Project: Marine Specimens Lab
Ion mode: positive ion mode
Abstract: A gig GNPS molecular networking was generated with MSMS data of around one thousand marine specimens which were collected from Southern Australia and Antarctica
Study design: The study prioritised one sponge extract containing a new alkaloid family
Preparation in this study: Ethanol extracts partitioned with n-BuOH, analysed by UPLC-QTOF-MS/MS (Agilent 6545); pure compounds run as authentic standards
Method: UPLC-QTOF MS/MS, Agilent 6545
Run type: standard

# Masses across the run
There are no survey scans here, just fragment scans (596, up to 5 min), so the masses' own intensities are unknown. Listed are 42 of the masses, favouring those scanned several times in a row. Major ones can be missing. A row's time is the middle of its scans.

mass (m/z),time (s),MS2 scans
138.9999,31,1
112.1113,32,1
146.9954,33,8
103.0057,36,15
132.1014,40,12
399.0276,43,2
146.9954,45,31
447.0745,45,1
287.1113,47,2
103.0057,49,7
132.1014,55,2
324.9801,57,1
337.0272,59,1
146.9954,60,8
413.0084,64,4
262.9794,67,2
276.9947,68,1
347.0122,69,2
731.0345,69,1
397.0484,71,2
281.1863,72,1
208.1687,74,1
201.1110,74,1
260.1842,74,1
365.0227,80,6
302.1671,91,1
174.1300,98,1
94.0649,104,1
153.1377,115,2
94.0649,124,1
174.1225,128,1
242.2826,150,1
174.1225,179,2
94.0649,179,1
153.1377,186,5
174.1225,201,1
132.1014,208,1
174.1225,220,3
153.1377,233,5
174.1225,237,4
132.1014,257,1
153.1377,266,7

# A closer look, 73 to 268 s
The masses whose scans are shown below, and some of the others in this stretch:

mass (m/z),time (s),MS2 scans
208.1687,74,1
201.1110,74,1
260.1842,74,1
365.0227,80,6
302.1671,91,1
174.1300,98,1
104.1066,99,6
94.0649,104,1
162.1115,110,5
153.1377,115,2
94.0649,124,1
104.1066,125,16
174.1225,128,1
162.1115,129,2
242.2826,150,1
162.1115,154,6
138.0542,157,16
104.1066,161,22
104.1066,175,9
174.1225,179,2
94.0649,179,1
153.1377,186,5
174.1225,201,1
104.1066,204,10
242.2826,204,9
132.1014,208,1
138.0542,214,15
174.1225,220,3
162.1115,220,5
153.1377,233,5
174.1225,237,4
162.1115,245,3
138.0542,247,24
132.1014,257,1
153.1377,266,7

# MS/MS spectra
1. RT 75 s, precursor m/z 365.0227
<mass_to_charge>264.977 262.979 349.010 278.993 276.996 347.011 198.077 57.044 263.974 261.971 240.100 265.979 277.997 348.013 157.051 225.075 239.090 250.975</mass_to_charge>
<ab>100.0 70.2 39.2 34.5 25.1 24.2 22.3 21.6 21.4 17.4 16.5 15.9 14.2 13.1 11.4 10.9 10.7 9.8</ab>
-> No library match. No formula scored well. Precursor loses H2O to 347.011. Small ions: 57.044 C2H5N2+.

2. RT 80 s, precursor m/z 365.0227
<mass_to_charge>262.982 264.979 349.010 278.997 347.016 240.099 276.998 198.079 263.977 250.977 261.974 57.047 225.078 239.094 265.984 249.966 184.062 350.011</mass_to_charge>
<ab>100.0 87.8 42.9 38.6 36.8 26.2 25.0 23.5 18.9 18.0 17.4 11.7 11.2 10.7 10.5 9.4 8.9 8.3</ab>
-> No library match. No formula scored well.

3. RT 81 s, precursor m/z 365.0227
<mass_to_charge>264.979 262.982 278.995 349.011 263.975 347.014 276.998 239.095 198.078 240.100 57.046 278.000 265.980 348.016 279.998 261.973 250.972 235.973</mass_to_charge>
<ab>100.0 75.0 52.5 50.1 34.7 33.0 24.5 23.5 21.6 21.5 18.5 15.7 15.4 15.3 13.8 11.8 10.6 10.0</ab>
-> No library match. No formula scored well. Precursor loses H2O to 347.014. Small ions: 57.046 C2H5N2+.

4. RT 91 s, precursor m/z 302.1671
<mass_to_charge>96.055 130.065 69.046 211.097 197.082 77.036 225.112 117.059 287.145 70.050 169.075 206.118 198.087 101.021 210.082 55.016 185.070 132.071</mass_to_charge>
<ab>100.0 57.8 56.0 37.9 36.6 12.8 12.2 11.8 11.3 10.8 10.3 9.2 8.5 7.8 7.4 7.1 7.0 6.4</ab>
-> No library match. No formula scored well. Small ions: 69.046 C3H5N2+, 55.016 C3H3O+.

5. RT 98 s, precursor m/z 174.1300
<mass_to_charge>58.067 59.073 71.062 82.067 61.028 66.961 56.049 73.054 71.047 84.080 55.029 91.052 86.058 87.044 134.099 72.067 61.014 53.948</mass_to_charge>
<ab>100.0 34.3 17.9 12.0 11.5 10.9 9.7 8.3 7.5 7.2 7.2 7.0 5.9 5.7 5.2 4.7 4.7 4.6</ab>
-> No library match. No formula scored well. Small ions: 84.080 C5H10N+, 56.049 C3H6N+.

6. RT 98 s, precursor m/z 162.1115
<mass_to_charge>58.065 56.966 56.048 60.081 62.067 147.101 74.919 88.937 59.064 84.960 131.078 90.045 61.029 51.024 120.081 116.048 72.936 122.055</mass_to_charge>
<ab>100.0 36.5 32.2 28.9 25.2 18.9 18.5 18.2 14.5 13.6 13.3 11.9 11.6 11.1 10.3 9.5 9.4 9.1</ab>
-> Composition C7H16NO3+; not identified further.

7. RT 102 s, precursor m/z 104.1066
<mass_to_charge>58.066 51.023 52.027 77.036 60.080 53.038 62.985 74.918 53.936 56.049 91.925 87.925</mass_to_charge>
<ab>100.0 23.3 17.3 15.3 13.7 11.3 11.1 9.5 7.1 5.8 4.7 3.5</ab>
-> Fragments: 60.080 C3H10N+, 58.066 C3H8N+, 56.049 C3H6N+, 53.038 C4H5+. Composition C5H14NO+; not identified further. Class: Organonitrogen compounds.

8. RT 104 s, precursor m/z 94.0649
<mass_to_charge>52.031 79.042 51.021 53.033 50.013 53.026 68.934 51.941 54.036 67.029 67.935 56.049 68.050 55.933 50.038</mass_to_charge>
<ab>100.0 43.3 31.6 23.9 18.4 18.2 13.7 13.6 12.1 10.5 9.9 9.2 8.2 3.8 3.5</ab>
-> Likely formula C6H7N ([M+H]+, ion C6H8N+). A better scan would help confirm this.
Structure candidates for C6H7N [M+H]+, most likely first:
- 2-Methylpyridine, Cc1ccccn1 17%
- Aniline, Nc1ccccc1 9%
- 3-Methylpyridine, Cc1cccnc1 6%
- 4-Methylpyridine, Cc1ccncc1 3%
- other 65%

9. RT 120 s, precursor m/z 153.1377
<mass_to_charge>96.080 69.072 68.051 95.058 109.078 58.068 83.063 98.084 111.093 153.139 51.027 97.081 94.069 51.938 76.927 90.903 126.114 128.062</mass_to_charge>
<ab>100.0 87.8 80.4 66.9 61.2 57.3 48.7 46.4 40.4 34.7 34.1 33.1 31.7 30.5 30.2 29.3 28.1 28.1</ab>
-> Ion formula probably C9H17N2+. Much of the strong signal is not assigned to this ion.

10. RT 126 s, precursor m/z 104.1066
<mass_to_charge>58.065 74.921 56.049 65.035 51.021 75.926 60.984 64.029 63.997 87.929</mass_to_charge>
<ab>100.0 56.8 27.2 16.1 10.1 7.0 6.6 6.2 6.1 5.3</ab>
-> [M]+ of C5H14NO, probably Choline, C[N+](C)(C)CCO. Class: Organonitrogen compounds. A better scan would help confirm this.
Structure candidates for C5H14NO [M]+, most likely first:
- Choline, C[N+](C)(C)CCO 80%
- other 20%

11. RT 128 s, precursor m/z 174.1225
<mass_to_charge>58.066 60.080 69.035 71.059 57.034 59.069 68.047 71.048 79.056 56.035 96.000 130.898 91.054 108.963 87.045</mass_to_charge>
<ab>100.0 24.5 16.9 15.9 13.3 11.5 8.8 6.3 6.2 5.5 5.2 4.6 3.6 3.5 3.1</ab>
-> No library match. Formula candidates: C7H16N3O2+, score 0.13. Small ions: 71.059 C3H7N2+, 60.080 C3H10N+, 58.066 C3H8N+, 57.034 C3H5O+.

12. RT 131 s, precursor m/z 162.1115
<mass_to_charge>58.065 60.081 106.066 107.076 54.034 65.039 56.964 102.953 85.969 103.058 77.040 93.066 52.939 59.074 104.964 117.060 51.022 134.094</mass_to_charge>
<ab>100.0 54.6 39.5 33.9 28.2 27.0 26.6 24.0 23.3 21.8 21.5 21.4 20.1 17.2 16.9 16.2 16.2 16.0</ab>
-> Fragments: 77.040 C6H5+, 65.039 C5H5+, 60.081 C3H10N+, 58.065 C3H8N+, 54.034 C3H4N+, 51.022 C4H3+. Ion formula probably C7H16NO3+.

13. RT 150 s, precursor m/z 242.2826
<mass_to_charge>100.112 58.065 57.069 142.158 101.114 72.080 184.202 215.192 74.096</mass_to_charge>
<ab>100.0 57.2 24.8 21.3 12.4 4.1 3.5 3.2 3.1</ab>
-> [M]+ of C16H36N; best candidate, uncertain: Tetrabutylammonium, CCCC[N+](CCCC)(CCCC)CCCC. Class: Organonitrogen compounds.
Structure candidates for C16H36N [M]+, most likely first:
- Tetrabutylammonium, CCCC[N+](CCCC)(CCCC)CCCC 57%
- other 43%

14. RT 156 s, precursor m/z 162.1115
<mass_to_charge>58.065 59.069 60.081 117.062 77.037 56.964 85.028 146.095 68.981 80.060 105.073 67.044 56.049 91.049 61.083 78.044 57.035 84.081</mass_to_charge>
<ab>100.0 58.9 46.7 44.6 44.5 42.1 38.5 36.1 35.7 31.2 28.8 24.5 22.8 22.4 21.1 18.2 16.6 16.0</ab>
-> Composition C7H16NO3+; not identified further. Much of the strong signal is not assigned to this ion.

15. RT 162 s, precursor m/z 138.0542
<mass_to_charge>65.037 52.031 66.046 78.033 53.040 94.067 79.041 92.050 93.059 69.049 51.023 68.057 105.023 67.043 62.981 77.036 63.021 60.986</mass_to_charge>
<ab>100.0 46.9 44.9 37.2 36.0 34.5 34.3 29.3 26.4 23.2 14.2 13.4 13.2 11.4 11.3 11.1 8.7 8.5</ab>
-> Peaks explained: 92.050 C6H6N+, 78.033 C5H4N+, 65.037 C5H5+. Composition C7H8NO2+; not identified further. Class: Pyridines and derivatives.

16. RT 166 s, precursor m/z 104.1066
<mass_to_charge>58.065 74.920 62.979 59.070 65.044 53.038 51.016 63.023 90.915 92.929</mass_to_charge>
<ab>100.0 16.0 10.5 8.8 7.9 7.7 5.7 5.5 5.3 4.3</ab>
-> Composition C5H14NO+; not identified further. Class: Organonitrogen compounds. A better scan would help confirm this.

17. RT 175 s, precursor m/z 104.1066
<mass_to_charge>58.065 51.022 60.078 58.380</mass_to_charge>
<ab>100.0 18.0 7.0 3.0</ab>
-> Composition C5H14NO+; not identified further. Class: Organonitrogen compounds.

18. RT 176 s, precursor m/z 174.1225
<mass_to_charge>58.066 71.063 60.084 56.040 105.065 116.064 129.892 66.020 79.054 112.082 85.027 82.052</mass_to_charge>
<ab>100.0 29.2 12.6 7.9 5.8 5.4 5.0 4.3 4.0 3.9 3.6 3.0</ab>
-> Ion formula probably C7H16N3O2+. A better scan would help confirm this.

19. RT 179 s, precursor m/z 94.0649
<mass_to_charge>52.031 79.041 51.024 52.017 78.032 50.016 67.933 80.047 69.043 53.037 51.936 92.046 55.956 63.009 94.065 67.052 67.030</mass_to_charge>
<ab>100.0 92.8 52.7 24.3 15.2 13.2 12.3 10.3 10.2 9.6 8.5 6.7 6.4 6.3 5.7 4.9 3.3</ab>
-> Composition C6H8N+; not identified further. Class: Pyridines and derivatives. May be an in-source fragment.

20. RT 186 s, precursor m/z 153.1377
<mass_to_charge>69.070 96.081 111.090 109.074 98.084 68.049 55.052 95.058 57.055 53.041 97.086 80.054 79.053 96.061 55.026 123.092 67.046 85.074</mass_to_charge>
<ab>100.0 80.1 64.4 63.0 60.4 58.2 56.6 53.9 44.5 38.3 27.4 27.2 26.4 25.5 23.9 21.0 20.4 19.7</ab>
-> Assigned product ions: 111.090 C6H11N2+, 109.074 C6H9N2+, 96.081 C6H10N+, 69.070 C5H9+. Composition C9H17N2+; not identified further.

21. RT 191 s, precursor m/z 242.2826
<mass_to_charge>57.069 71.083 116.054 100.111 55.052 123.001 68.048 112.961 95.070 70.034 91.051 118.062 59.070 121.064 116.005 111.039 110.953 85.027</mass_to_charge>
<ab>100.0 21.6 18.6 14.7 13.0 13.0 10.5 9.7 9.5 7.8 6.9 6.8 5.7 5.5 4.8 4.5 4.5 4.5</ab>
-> Assigned product ions: 100.111 C6H14N+, 57.069 C4H9+. Composition C16H36N+; not identified further. Class: Organonitrogen compounds.

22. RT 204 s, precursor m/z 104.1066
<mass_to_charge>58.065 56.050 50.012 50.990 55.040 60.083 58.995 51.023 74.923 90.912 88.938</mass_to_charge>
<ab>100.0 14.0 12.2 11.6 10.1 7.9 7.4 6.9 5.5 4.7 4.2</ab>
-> Composition C5H14NO+; not identified further. Class: Organonitrogen compounds.

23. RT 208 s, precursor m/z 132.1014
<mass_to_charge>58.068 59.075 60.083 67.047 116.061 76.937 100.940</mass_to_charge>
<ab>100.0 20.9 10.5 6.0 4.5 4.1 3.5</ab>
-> Composition C6H14NO2+; not identified further. A better scan would help confirm this. Much of the strong signal is not assigned to this ion.

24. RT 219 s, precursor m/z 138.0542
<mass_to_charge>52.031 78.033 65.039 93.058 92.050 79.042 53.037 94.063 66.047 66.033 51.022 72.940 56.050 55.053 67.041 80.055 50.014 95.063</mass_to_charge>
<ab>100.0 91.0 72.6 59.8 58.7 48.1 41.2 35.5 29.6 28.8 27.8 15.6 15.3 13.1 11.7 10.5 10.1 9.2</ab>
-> Peaks explained: 78.033 C5H4N+, 65.039 C5H5+. Composition C7H8NO2+; not identified further. Class: Pyridines and derivatives.

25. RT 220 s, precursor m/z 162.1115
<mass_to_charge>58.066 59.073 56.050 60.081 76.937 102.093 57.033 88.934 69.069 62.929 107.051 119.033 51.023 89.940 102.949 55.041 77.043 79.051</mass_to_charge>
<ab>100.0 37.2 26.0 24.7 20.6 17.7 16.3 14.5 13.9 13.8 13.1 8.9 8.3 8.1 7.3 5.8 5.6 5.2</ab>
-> Fragments: 60.081 C3H10N+, 58.066 C3H8N+, 57.033 C3H5O+, 56.050 C3H6N+. Composition C7H16NO3+; not identified further.

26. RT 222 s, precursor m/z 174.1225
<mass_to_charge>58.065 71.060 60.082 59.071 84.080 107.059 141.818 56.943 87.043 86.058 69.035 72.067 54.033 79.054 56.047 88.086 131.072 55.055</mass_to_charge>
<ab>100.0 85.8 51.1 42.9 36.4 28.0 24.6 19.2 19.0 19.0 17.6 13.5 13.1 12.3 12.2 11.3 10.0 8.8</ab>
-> Assigned ions: 107.059 C6H7N2+, 84.080 C5H10N+, 71.060 C3H7N2+, 58.065 C3H8N+. Ion formula probably C7H16N3O2+.

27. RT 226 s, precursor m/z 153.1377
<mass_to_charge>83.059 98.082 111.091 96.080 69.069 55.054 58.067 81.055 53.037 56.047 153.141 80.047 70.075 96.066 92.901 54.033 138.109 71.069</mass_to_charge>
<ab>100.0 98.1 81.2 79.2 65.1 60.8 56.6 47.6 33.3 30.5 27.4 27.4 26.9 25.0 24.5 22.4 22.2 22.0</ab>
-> Composition C9H17N2+; not identified further. Much of the strong signal is not assigned to this ion.

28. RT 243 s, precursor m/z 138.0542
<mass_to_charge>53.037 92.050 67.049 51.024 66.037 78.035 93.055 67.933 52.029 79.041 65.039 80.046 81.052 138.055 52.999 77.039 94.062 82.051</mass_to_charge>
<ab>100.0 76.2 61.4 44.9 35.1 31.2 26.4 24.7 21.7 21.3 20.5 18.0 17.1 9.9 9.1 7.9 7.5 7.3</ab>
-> Peaks explained: 92.050 C6H6N+, 53.037 C4H5+, 51.024 C4H3+. [M]+ of C7H8NO2; a weak lead is Trigonelline, C[n+]1cccc(C(=O)[O-])c1 or something close to it. Class: Pyridines and derivatives.
Structure candidates, most likely first:
- Trigonelline, C[n+]1cccc(C(=O)[O-])c1 as [M]+ 46%
- Homarine, C[n+]1ccccc1C(=O)[O-] as [M+H]+ 22%
- other 32%

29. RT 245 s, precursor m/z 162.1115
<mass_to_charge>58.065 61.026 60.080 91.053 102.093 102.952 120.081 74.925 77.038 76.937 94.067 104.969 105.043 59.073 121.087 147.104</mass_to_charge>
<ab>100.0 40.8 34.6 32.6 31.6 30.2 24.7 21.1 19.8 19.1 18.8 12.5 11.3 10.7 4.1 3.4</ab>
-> Composition C7H16NO3+; not identified further.

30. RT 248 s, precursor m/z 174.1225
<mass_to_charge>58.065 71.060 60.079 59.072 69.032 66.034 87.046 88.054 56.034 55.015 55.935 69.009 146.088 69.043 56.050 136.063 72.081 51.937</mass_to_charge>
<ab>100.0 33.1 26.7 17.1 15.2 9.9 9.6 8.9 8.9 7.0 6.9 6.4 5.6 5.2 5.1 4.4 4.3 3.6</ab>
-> Ion formula probably C7H16N3O2+.

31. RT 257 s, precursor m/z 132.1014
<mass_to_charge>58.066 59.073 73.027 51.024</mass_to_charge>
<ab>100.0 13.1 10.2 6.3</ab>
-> Composition C6H14NO2+; not identified further.
Structure candidates, most likely first:
- Beta-alanine betaine, C[N+](C)(C)CCC(=O)[O-] as [M]+ 26%
- Alanine betaine, CC(C(=O)[O-])[N+](C)(C)C as [M+H]+ 6%
- (3-hydroxy-2-oxopropyl)-trimethylazanium, C[N+](C)(C)CC(=O)CO as [M]+ 6%
- (2-methoxy-2-oxoethyl)-trimethylazanium, COC(=O)C[N+](C)(C)C as [M]+ 4%
- other 58%

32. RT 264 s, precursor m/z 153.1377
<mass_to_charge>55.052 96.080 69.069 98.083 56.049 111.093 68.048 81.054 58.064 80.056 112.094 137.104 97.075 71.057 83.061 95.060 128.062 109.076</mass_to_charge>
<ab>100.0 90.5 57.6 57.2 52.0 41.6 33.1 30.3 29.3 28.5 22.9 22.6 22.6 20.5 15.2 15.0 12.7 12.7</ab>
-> Composition C9H17N2+; not identified further.

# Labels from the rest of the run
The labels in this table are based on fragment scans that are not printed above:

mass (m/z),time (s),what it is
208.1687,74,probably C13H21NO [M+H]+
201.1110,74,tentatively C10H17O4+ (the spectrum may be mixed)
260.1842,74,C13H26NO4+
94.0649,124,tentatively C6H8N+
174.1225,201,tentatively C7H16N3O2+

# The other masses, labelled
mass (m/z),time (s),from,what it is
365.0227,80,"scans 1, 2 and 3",unknown
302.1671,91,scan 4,unknown
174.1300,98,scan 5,unknown
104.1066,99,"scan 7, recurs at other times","C5H14NO+ (perhaps background, or a peak's tail)"
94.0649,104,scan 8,probably C6H7N [M+H]+
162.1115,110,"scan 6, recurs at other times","probably C7H16NO3+ (perhaps background, or a peak's tail)"
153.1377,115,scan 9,tentatively C9H17N2+ (the spectrum may be mixed)
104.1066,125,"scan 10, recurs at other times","likely Choline, C5H14NO [M]+ (perhaps background, or a peak's tail)"
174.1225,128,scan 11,unknown
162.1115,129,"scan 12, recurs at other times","tentatively C7H16NO3+ (perhaps background, or a peak's tail)"
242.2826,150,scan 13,"tentatively Tetrabutylammonium, C16H36N [M]+, usually a lab contaminant"
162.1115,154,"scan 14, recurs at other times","probably C7H16NO3+ (the spectrum may be mixed) (perhaps background, or a peak's tail)"
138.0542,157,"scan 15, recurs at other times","C7H8NO2+ (perhaps background, or a peak's tail)"
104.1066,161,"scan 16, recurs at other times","probably C5H14NO+ (perhaps background, or a peak's tail)"
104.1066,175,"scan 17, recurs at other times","C5H14NO+ (perhaps background, or a peak's tail)"
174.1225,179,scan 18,tentatively C7H16N3O2+
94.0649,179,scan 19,C6H8N+
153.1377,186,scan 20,C9H17N2+
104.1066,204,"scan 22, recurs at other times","C5H14NO+ (perhaps background, or a peak's tail)"
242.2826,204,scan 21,C16H36N+
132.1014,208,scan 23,probably C6H14NO2+ (the spectrum may be mixed)
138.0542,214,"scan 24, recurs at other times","C7H8NO2+ (perhaps background, or a peak's tail)"
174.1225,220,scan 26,tentatively C7H16N3O2+
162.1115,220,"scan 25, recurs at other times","C7H16NO3+ (perhaps background, or a peak's tail)"
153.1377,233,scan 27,probably C9H17N2+ (the spectrum may be mixed)
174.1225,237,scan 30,tentatively C7H16N3O2+
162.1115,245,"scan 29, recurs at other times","C7H16NO3+ (perhaps background, or a peak's tail)"
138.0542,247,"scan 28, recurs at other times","tentatively Trigonelline or an isomer, C7H8NO2 [M]+ (perhaps background, or a peak's tail)"
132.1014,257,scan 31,C6H14NO2+
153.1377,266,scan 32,C9H17N2+